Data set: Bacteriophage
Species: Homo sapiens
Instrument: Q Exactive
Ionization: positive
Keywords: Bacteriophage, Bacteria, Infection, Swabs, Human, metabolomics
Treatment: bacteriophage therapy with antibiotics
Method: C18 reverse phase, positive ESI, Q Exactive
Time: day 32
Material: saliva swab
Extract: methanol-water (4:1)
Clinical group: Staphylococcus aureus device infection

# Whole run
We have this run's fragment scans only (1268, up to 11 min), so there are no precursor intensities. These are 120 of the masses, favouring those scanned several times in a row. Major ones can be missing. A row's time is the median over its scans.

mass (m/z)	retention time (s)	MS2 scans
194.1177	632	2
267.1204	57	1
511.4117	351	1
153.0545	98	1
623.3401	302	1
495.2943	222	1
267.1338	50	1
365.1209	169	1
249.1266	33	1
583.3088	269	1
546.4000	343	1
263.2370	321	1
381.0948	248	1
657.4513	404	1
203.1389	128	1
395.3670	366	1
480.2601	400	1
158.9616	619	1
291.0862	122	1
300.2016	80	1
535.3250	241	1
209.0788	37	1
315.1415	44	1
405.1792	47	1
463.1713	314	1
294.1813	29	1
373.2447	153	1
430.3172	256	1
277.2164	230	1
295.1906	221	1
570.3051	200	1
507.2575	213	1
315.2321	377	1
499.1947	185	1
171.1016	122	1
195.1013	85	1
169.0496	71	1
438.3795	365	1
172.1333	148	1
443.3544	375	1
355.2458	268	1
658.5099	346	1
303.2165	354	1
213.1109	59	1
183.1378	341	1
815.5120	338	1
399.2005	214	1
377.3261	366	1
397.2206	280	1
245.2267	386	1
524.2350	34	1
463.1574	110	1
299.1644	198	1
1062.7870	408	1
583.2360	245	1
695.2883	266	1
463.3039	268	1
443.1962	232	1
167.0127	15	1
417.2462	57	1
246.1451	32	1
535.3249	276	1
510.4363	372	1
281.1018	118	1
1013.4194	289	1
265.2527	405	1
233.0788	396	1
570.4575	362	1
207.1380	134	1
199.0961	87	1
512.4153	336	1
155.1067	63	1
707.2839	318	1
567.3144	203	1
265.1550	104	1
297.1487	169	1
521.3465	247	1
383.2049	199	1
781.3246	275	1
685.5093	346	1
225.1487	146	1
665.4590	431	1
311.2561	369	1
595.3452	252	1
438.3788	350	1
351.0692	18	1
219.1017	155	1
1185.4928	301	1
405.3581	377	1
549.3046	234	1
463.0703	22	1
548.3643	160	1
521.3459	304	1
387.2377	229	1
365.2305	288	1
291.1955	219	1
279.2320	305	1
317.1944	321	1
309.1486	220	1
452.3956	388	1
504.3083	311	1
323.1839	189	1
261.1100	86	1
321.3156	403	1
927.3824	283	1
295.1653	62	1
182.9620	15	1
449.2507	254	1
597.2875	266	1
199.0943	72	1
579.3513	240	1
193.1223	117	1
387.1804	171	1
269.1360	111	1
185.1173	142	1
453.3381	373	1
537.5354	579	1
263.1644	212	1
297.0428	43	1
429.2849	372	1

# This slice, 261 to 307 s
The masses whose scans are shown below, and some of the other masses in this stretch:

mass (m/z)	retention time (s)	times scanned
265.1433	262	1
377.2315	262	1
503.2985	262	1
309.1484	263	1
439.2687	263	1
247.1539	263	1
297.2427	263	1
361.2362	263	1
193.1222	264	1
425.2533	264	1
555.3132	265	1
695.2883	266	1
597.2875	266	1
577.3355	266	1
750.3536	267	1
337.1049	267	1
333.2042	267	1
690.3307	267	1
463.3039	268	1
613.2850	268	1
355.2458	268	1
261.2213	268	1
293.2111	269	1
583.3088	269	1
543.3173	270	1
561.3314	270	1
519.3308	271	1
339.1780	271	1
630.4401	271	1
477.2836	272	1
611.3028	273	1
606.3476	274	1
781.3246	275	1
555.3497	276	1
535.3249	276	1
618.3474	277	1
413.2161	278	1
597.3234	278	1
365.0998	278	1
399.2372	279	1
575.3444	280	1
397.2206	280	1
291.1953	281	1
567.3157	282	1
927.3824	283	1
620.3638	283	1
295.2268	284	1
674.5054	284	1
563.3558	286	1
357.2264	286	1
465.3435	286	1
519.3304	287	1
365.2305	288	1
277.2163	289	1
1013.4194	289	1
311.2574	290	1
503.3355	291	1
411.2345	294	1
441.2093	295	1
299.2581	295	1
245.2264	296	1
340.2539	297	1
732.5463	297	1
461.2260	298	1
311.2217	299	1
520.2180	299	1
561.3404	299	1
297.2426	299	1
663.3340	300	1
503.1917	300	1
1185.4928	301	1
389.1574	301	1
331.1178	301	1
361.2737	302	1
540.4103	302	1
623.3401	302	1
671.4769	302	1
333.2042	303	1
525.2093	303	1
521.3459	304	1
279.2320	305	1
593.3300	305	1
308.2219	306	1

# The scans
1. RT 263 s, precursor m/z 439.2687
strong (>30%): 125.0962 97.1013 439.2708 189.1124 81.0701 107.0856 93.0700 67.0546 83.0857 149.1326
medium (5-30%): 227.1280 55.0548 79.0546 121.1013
Ion formula probably C24H39O7+. Estimated probability 0.74.
Peak formulas, by exact mass:
439.2708 C24H39O7+ (precursor)
227.1280 C12H19O4+
189.1124 C9H17O4+
149.1326 C11H17+
125.0962 C8H13O+
121.1013 C9H13+
107.0856 C8H11+
97.1013 C7H13+
93.0700 C7H9+
83.0857 C6H11+
81.0701 C6H9+
79.0546 C6H7+
67.0546 C5H7+
55.0548 C4H7+

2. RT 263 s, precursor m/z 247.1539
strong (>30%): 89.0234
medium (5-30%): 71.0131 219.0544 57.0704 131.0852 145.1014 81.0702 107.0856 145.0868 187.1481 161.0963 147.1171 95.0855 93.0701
Tentatively dibutyl (s)-malate, CCCCOC(=O)CC(O)C(=O)OCCCC (C12H22O5, [M+H]+). Estimated probability 0.53.
Peak formulas, by exact mass:
161.0963 C11H13O+
147.1171 C11H15+
145.1014 C11H13+
145.0868 C7H13O3+
131.0852 C10H11+
107.0856 C8H11+
95.0855 C7H11+
93.0701 C7H9+
89.0234 C3H5O3+
81.0702 C6H9+
71.0131 C3H3O2+
57.0704 C4H9+
Candidates for C12H22O5 [M+H]+, with the chance of each:
dibutyl (s)-malate, CCCCOC(=O)CC(O)C(=O)OCCCC 53%
not listed 47%

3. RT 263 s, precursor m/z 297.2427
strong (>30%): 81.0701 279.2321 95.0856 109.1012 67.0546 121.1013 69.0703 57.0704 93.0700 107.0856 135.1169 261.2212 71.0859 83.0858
A weak lead: FA 18:1;O2, C18H34O4, [M+H-H2O]+. Estimated probability 0.54.
Peak formulas, by exact mass:
279.2321 C18H31O2+ loss of H2O
261.2212 C18H29O+ loss of 2 H2O
135.1169 C10H15+
121.1013 C9H13+
109.1012 C8H13+
107.0856 C8H11+
95.0856 C7H11+
93.0700 C7H9+
83.0858 C6H11+
81.0701 C6H9+
71.0859 C5H11+
69.0703 C5H9+
67.0546 C5H7+
57.0704 C4H9+

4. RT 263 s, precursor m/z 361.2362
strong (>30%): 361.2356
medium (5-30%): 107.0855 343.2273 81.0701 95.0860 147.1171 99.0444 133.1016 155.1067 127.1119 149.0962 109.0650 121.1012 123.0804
Ion formula probably C22H33O4+. This scan alone may not settle the call. Estimated probability 0.88.
Peak formulas, by exact mass:
361.2356 C22H33O4+ (precursor)
343.2273 C22H31O3+ loss of H2O
155.1067 C9H15O2+
149.0962 C10H13O+
147.1171 C11H15+
133.1016 C10H13+
127.1119 C8H15O+
123.0804 C8H11O+
121.1012 C9H13+
109.0650 C7H9O+
107.0855 C8H11+
99.0444 C5H7O2+
95.0860 C7H11+
81.0701 C6H9+

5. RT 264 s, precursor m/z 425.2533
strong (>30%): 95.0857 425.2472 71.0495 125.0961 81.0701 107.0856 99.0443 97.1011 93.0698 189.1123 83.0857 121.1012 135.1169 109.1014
Ion formula probably C23H37O7+. Another ion of the same compound would help confirm this. Estimated probability 0.84.
Peak formulas, by exact mass:
189.1123 C9H17O4+
135.1169 C10H15+
125.0961 C8H13O+
121.1012 C9H13+
109.1014 C8H13+
107.0856 C8H11+
99.0443 C5H7O2+
97.1011 C7H13+
95.0857 C7H11+
93.0698 C7H9+
83.0857 C6H11+
81.0701 C6H9+
71.0495 C4H7O+

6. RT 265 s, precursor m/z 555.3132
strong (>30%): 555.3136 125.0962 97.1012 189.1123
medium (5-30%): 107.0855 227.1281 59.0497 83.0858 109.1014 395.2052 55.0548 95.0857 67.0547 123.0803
Ion formula probably C27H48NaO10+.
Peak formulas, by exact mass:
555.3136 C27H48NaO10+ (precursor)
395.2052 C19H32NaO7+
227.1281 C12H19O4+
189.1123 C9H17O4+
125.0962 C8H13O+
123.0803 C8H11O+
109.1014 C8H13+
107.0855 C8H11+
97.1012 C7H13+
95.0857 C7H11+
83.0858 C6H11+
67.0547 C5H7+
59.0497 C3H7O+
55.0548 C4H7+

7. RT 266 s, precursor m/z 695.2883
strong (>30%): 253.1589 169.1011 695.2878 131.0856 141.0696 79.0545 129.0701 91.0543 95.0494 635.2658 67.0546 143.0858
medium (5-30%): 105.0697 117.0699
Ion C32H48NaO15+, likely [M+Na]+ of C32H48O15; structure open. Another ion of the same compound would help confirm this. Estimated probability 0.76.
Peak formulas, by exact mass:
695.2878 C32H48NaO15+ (precursor)
253.1589 C18H21O+
169.1011 C13H13+
143.0858 C11H11+
141.0696 C11H9+
131.0856 C10H11+
129.0701 C10H9+
117.0699 C9H9+
105.0697 C8H9+
95.0494 C6H7O+
91.0543 C7H7+
79.0545 C6H7+
67.0546 C5H7+

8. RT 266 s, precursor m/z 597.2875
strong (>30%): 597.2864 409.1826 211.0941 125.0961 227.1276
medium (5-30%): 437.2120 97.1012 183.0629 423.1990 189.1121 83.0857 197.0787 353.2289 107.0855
Ion formula probably C28H46NaO12+.
Peak formulas, by exact mass:
597.2864 C28H46NaO12+ (precursor)
423.1990 C20H32NaO8+
409.1826 C19H30NaO8+
227.1276 C12H19O4+
211.0941 C9H16NaO4+
197.0787 C8H14NaO4+
189.1121 C9H17O4+
183.0629 C7H12NaO4+
125.0961 C8H13O+
107.0855 C8H11+
97.1012 C7H13+
83.0857 C6H11+

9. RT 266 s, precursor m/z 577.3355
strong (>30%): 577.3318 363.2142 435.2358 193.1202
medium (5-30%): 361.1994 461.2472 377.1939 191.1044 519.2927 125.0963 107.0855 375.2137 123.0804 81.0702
Low-mass fragments fit 125.0963 C8H13O+, 123.0804 C8H11O+, 107.0855 C8H11+, 81.0702 C6H9+. Ranked ion formulas (unconfirmed): C30H50NaO9+, score 0.28.

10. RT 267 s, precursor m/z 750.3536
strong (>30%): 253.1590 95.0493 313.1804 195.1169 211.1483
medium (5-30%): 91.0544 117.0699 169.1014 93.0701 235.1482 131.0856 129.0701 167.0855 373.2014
Ion C34H56NO17+, likely [M+NH4]+ of C34H52O17; structure open. Estimated probability 0.75.
Peak formulas, by exact mass:
373.2014 C22H29O5+
313.1804 C20H25O3+
253.1590 C18H21O+
235.1482 C18H19+
211.1483 C16H19+
195.1169 C15H15+
169.1014 C13H13+
167.0855 C13H11+
131.0856 C10H11+
129.0701 C10H9+
117.0699 C9H9+
95.0493 C6H7O+
93.0701 C7H9+
91.0544 C7H7+

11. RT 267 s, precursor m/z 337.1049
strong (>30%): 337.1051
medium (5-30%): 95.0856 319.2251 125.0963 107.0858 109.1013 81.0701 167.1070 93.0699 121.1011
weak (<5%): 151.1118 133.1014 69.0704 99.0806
Ion formula probably C18H18NaO5+. Estimated probability 0.66.
Peak formulas, by exact mass:
337.1051 C18H18NaO5+ (precursor)
167.1070 C10H15O2+
151.1118 C10H15O+
133.1014 C10H13+
125.0963 C8H13O+
121.1011 C9H13+
109.1013 C8H13+
107.0858 C8H11+
99.0806 C6H11O+
95.0856 C7H11+
93.0699 C7H9+
81.0701 C6H9+
69.0704 C5H9+

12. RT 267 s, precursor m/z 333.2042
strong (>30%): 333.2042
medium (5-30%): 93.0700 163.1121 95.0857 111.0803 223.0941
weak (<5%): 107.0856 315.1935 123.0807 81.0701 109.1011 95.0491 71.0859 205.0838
Ion formula probably C18H30NaO4+. Estimated probability 0.59.
Peak formulas, by exact mass:
333.2042 C18H30NaO4+ (precursor)
315.1935 C18H28NaO3+ loss of H2O
223.0941 C10H16NaO4+
205.0838 C10H14NaO3+
163.1121 C11H15O+
123.0807 C8H11O+
111.0803 C7H11O+
109.1011 C8H13+
107.0856 C8H11+
95.0857 C7H11+
95.0491 C6H7O+
93.0700 C7H9+
81.0701 C6H9+
71.0859 C5H11+

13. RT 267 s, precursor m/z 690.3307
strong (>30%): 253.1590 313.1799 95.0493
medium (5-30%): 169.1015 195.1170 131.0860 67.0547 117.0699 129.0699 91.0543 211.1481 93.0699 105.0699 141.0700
Appears at about the same time as scan 7, and together they fit one molecule, C32H48O15, as [M+Na]+ there and [M+NH4]+ here. So this ion is probably C32H52NO15+.
Peak formulas, by exact mass:
313.1799 C20H25O3+
253.1590 C18H21O+
211.1481 C16H19+
195.1170 C15H15+
169.1015 C13H13+
141.0700 C11H9+
131.0860 C10H11+
129.0699 C10H9+
117.0699 C9H9+
105.0699 C8H9+
95.0493 C6H7O+
93.0699 C7H9+
91.0543 C7H7+
67.0547 C5H7+

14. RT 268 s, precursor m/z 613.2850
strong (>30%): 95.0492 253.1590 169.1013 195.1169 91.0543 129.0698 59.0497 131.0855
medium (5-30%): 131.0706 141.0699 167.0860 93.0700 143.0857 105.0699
Ranked ion formulas (unconfirmed): C30H45O13+, score 0.69. Top candidate: [M+H]+ of C30H44O13. Assuming C30H45O13+: assigned ions: 253.1590 C18H21O+, 195.1169 C15H15+, 169.1013 C13H13+, 167.0860 C13H11+, 143.0857 C11H11+, 141.0699 C11H9+, 131.0855 C10H11+, 131.0706 C6H11O3+, 129.0698 C10H9+, 105.0699 C8H9+, 95.0492 C6H7O+, 93.0700 C7H9+, 91.0543 C7H7+, 59.0497 C3H7O+.

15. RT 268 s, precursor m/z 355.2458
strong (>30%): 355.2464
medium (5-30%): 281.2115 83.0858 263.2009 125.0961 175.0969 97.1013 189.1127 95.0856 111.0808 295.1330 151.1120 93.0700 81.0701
Ion formula probably C18H36NaO5+. Another ion of the same compound would help confirm this. Estimated probability 0.68.
Peak formulas, by exact mass:
355.2464 C18H36NaO5+ (precursor)
281.2115 C17H29O3+
263.2009 C17H27O2+
189.1127 C9H17O4+
175.0969 C8H15O4+
151.1120 C10H15O+
125.0961 C8H13O+
111.0808 C7H11O+
97.1013 C7H13+
95.0856 C7H11+
93.0700 C7H9+
83.0858 C6H11+
81.0701 C6H9+

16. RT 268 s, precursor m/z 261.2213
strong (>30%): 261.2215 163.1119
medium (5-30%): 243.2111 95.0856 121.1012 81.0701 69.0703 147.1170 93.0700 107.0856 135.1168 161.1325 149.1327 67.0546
A weak lead: FA 18:3, C18H30O2, [M+H-H2O]+. Estimated probability 0.58.
Peak formulas, by exact mass:
261.2215 C18H29O+ (precursor)
243.2111 C18H27+ loss of H2O
163.1119 C11H15O+ loss of C7H14
161.1325 C12H17+
149.1327 C11H17+
147.1170 C11H15+
135.1168 C10H15+
121.1012 C9H13+
107.0856 C8H11+
95.0856 C7H11+
93.0700 C7H9+
81.0701 C6H9+
69.0703 C5H9+
67.0546 C5H7+

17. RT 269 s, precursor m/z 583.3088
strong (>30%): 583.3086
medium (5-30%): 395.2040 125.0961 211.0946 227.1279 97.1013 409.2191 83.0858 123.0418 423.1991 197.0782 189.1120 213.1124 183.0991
Ion formula probably C28H48NaO11+. Estimated probability 0.57.
Peak formulas, by exact mass:
583.3086 C28H48NaO11+ (precursor)
423.1991 C20H32NaO8+
409.2191 C20H34NaO7+
395.2040 C19H32NaO7+
227.1279 C12H19O4+
213.1124 C11H17O4+
211.0946 C9H16NaO4+
197.0782 C8H14NaO4+
189.1120 C9H17O4+
183.0991 C8H16NaO3+
125.0961 C8H13O+
123.0418 C5H8NaO2+
97.1013 C7H13+
83.0858 C6H11+

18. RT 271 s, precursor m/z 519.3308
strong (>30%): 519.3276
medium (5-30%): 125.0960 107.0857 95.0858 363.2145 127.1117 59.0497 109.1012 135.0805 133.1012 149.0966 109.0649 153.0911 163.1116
Ranked ion formulas (unconfirmed): C30H47O7+, score 0.89. Top candidate: [M+H]+ of C30H46O7. Assuming C30H47O7+: peaks explained: 163.1116 C11H15O+, 153.0911 C9H13O2+, 149.0966 C10H13O+, 135.0805 C9H11O+, 133.1012 C10H13+, 127.1117 C8H15O+, 125.0960 C8H13O+, 109.1012 C8H13+, 109.0649 C7H9O+, 107.0857 C8H11+, 95.0858 C7H11+, 59.0497 C3H7O+. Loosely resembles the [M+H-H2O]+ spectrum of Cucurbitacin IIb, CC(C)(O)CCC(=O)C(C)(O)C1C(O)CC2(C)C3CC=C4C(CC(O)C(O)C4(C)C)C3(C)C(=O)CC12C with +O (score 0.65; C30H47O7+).

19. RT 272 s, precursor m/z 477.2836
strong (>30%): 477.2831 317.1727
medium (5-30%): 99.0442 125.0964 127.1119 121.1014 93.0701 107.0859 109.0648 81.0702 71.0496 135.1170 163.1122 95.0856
Low-mass fragments fit 163.1122 C11H15O+, 135.1170 C10H15+, 127.1119 C8H15O+, 125.0964 C8H13O+, 121.1014 C9H13+, 109.0648 C7H9O+, 107.0859 C8H11+, 99.0442 C5H7O2+, 95.0856 C7H11+, 93.0701 C7H9+, 81.0702 C6H9+, 71.0496 C4H7O+. Ranked ion formulas (unconfirmed): C25H42NaO7+, score 0.09.

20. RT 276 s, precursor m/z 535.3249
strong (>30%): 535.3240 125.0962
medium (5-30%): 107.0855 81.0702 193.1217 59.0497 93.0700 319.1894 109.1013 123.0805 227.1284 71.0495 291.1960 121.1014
Low-mass fragments fit 125.0962 C8H13O+, 123.0805 C8H11O+, 121.1014 C9H13+, 109.1013 C8H13+, 107.0855 C8H11+, 93.0700 C7H9+, 81.0702 C6H9+, 71.0495 C4H7O+, 59.0497 C3H7O+. Ranked ion formulas (unconfirmed): C28H48NaO8+, score 0.20.

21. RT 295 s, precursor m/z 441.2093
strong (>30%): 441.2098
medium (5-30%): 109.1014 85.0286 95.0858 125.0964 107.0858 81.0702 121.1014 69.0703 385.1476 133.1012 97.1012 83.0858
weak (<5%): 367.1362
Ion formula probably C20H34NaO9+. This scan alone may not settle the call. Estimated probability 0.73.
Peak formulas, by exact mass:
441.2098 C20H34NaO9+ (precursor)
385.1476 C16H26NaO9+ loss of C4H8
367.1362 C16H24NaO8+ loss of C4H10O
133.1012 C10H13+
125.0964 C8H13O+
121.1014 C9H13+
109.1014 C8H13+
107.0858 C8H11+
97.1012 C7H13+
95.0858 C7H11+
85.0286 C4H5O2+
83.0858 C6H11+
81.0702 C6H9+
69.0703 C5H9+

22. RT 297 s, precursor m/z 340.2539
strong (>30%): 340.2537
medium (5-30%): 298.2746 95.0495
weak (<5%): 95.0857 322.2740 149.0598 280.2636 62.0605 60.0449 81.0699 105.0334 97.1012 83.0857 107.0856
Low-mass fragments fit 107.0856 C8H11+, 97.1012 C7H13+, 95.0857 C7H11+, 95.0495 C6H7O+, 83.0857 C6H11+, 81.0699 C6H9+, 62.0605 C2H8NO+, 60.0449 C2H6NO+.

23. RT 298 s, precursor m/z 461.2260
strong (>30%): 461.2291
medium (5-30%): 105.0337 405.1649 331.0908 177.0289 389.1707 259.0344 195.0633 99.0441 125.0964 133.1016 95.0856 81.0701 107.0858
Low-mass fragments fit 133.1016 C10H13+, 125.0964 C8H13O+, 107.0858 C8H11+, 99.0441 C5H7O2+, 95.0856 C7H11+, 81.0701 C6H9+.

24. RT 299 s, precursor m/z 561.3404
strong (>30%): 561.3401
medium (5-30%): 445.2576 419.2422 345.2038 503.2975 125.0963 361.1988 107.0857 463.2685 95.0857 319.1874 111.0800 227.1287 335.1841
Ion C30H50NaO8+, likely [M+Na]+ of C30H50O8; structure open. Estimated probability 0.89.
Peak formulas, by exact mass:
561.3401 C30H50NaO8+ (precursor)
503.2975 C27H44NaO7+ loss of C3H6O
445.2576 C24H38NaO6+
361.1988 C19H30NaO5+
345.2038 C19H30NaO4+
335.1841 C17H28NaO5+
319.1874 C17H28NaO4+
227.1287 C12H19O4+
125.0963 C8H13O+
111.0800 C7H11O+
107.0857 C8H11+
95.0857 C7H11+

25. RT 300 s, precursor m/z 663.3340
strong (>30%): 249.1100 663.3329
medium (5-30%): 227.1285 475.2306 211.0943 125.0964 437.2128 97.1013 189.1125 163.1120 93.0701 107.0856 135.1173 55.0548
Ion formula probably C33H52NaO12+. Another ion of the same compound would help confirm this. Estimated probability 0.59.
Peak formulas, by exact mass:
663.3329 C33H52NaO12+ (precursor)
475.2306 C24H36NaO8+
249.1100 C12H18NaO4+
227.1285 C12H19O4+
211.0943 C9H16NaO4+
189.1125 C9H17O4+
163.1120 C11H15O+
135.1173 C10H15+
125.0964 C8H13O+
107.0856 C8H11+
97.1013 C7H13+
93.0701 C7H9+
55.0548 C4H7+

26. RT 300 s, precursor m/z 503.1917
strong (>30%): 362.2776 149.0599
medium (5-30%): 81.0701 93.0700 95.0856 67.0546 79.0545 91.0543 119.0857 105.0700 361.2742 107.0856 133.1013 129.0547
Ion C26H31O10+, likely [M+H]+ of C26H30O10; structure open. This scan alone may not settle the call. Estimated probability 0.75.
Peak formulas, by exact mass:
149.0599 C9H9O2+
133.1013 C10H13+
129.0547 C6H9O3+
119.0857 C9H11+
107.0856 C8H11+
105.0700 C8H9+
95.0856 C7H11+
93.0700 C7H9+
91.0543 C7H7+
81.0701 C6H9+
79.0545 C6H7+
67.0546 C5H7+
Candidates for C26H30O10 [M+H]+, with the chance of each:
O=C(CCC(=O)OCCOCCOC(=O)c1ccccc1)OCCOCCOC(=O)c1ccccc1 (in silico) 12%
not listed 88%

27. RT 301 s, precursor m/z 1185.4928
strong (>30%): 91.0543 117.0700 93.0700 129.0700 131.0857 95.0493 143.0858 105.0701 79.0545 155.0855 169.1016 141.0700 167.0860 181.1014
Low-mass fragments fit 169.1016 C13H13+, 167.0860 C13H11+, 155.0855 C12H11+, 143.0858 C11H11+, 141.0700 C11H9+, 131.0857 C10H11+, 129.0700 C10H9+, 117.0700 C9H9+, 105.0701 C8H9+, 95.0493 C6H7O+, 93.0700 C7H9+, 91.0543 C7H7+, 79.0545 C6H7+. Often a marker: 91.0543 (benzyl or tropylium); isomers are possible.

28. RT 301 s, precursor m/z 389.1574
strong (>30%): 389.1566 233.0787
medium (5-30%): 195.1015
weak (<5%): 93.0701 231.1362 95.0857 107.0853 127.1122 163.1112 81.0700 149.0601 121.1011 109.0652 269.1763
Ion C19H26NaO7+, likely [M+Na]+ of C19H26O7; structure open. Estimated probability 0.87.
Peak formulas, by exact mass:
389.1566 C19H26NaO7+ (precursor)
233.0787 C11H14NaO4+
231.1362 C13H20NaO2+
195.1015 C11H15O3+
163.1112 C11H15O+
127.1122 C8H15O+
107.0853 C8H11+
95.0857 C7H11+
93.0701 C7H9+
81.0700 C6H9+

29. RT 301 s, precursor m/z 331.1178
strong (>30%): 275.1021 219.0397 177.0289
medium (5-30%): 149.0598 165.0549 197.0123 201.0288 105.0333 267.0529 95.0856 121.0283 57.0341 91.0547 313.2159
Ion formula probably C18H19O6+. This scan alone may not settle the call.

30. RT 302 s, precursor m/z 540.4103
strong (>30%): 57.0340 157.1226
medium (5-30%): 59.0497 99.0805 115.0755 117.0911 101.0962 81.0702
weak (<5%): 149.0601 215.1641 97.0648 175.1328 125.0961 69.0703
Ion C27H58NO9+, likely [M+NH4]+ of C27H54O9; structure open. Estimated probability 0.84. Class: Organooxygen compounds. This scan alone may not settle the call.
Peak formulas, by exact mass:
215.1641 C12H23O3+
157.1226 C9H17O2+
149.0601 C9H9O2+
117.0911 C6H13O2+
115.0755 C6H11O2+
101.0962 C6H13O+
99.0805 C6H11O+
81.0702 C6H9+
59.0497 C3H7O+
57.0340 C3H5O+
Candidates for C27H54O9 [M+NH4]+, with the chance of each:
C=CCOCC(C)OCC(C)OCC(C)OCC(C)OCC(C)OCC(C)OCC(C)OCC(C)O (in silico) 16%
not listed 84%

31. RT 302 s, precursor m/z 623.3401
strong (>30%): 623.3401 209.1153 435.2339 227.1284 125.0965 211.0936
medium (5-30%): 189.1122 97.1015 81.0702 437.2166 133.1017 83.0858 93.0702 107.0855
Ion C31H52NaO11+, likely [M+Na]+ of C31H52O11; structure open. Estimated probability 0.78.
Peak formulas, by exact mass:
623.3401 C31H52NaO11+ (precursor)
227.1284 C12H19O4+
211.0936 C9H16NaO4+
209.1153 C10H18NaO3+
189.1122 C9H17O4+
133.1017 C10H13+
125.0965 C8H13O+
107.0855 C8H11+
97.1015 C7H13+
93.0702 C7H9+
83.0858 C6H11+
81.0702 C6H9+

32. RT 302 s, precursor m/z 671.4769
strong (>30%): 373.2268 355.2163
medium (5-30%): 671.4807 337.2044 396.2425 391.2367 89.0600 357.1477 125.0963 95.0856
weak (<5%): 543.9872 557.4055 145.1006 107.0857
Low-mass fragments fit 125.0963 C8H13O+, 95.0856 C7H11+, 89.0600 C4H9O2+.

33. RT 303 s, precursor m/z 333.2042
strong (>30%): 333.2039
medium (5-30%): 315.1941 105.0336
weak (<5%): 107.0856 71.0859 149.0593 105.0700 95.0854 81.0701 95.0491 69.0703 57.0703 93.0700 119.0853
Ion formula probably C18H30NaO4+. Estimated probability 0.55.
Peak formulas, by exact mass:
333.2039 C18H30NaO4+ (precursor)
315.1941 C18H28NaO3+ loss of H2O
149.0593 C9H9O2+
119.0853 C9H11+
107.0856 C8H11+
105.0700 C8H9+
105.0336 C7H5O+
95.0854 C7H11+
95.0491 C6H7O+
93.0700 C7H9+
81.0701 C6H9+
71.0859 C5H11+
69.0703 C5H9+
57.0703 C4H9+

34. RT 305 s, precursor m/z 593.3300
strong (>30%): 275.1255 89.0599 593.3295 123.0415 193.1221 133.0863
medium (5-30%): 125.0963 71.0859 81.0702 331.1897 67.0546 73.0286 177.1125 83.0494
Ion C30H50NaO10+, likely [M+Na]+ of C30H50O10; structure open. Another ion of the same compound would help confirm this. Estimated probability 0.73.
Peak formulas, by exact mass:
593.3295 C30H50NaO10+ (precursor)
331.1897 C20H27O4+
275.1255 C14H20NaO4+
193.1221 C12H17O2+
177.1125 C8H17O4+
133.0863 C6H13O3+
125.0963 C8H13O+
123.0415 C5H8NaO2+
89.0599 C4H9O2+
83.0494 C5H7O+
81.0702 C6H9+
73.0286 C3H5O2+
71.0859 C5H11+
67.0546 C5H7+

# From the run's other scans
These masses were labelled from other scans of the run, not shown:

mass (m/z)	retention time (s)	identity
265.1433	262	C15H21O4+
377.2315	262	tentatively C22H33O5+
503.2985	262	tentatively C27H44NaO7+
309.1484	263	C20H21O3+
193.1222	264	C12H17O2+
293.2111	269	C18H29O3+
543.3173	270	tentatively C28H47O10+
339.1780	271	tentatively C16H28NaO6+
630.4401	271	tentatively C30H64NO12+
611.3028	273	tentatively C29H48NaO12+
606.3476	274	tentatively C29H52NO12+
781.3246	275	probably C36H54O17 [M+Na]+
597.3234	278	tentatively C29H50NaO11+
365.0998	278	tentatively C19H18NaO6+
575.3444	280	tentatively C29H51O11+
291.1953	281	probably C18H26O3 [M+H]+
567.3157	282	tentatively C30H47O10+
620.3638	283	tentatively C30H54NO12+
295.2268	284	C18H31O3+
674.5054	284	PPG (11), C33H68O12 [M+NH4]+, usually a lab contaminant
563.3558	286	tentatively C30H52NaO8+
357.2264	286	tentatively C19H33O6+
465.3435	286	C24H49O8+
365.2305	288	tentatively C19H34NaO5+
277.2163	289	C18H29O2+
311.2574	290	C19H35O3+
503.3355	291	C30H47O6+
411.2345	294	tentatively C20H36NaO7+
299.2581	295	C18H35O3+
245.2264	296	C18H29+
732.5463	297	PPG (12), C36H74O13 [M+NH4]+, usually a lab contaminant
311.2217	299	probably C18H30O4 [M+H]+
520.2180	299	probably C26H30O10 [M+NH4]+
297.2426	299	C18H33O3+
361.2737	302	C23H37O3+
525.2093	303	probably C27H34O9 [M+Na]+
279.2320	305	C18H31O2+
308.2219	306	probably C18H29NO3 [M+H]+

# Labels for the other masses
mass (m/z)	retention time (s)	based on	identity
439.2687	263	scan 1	tentatively C24H39O7+
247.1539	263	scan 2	tentatively dibutyl (s)-malate, C12H22O5 [M+H]+, usually a lab contaminant
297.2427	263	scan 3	tentatively FA 18:1;O2, C18H34O4 [M+H-H2O]+
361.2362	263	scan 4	tentatively C22H33O4+
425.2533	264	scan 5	tentatively C23H37O7+
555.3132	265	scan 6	tentatively C27H48NaO10+
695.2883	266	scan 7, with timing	probably [M+Na]+ of the molecule that gives 690.3307 (C32H48O15)
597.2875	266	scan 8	tentatively C28H46NaO12+
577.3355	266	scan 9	unlabelled
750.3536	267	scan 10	probably C34H52O17 [M+NH4]+
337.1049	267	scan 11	tentatively C18H18NaO5+
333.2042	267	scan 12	tentatively C18H30NaO4+
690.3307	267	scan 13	probably C32H48O15 [M+NH4]+
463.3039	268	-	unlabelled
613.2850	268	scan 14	unlabelled
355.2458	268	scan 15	tentatively C18H36NaO5+
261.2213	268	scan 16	tentatively FA 18:3, C18H30O2 [M+H-H2O]+
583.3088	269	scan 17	tentatively C28H48NaO11+
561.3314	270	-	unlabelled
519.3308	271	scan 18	unlabelled
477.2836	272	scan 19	unlabelled
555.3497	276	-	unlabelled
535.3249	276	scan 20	unlabelled
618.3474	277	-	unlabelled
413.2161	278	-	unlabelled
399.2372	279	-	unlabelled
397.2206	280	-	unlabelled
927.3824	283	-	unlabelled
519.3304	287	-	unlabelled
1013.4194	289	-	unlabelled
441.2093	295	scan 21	tentatively C20H34NaO9+
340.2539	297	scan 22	unlabelled
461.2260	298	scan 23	unlabelled
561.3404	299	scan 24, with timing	probably C30H50O8 [M+Na]+, though it may just be [M+K]+ of the molecule that gives 540.4103 (C27H54O9)
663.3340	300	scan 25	tentatively C33H52NaO12+
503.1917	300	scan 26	probably C26H30O10 [M+H]+
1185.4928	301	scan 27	unlabelled
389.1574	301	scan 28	probably C19H26O7 [M+Na]+
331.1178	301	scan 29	tentatively C18H19O6+
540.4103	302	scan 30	probably C27H54O9 [M+NH4]+
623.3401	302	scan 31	probably C31H52O11 [M+Na]+
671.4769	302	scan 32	unlabelled
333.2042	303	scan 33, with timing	probably [M+Na]+ of the molecule that gives 311.2217 (C18H30O4)
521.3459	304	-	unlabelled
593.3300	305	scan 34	probably C30H50O10 [M+Na]+

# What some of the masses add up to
- At 267 s, 2 masses probably come from one molecule, C32H48O15: 690.3307 [M+NH4]+ and 695.2883 [M+Na]+.
- At 299 s, 2 masses probably come from one molecule, C18H30O4: 311.2217 [M+H]+ and 333.2042 [M+Na]+.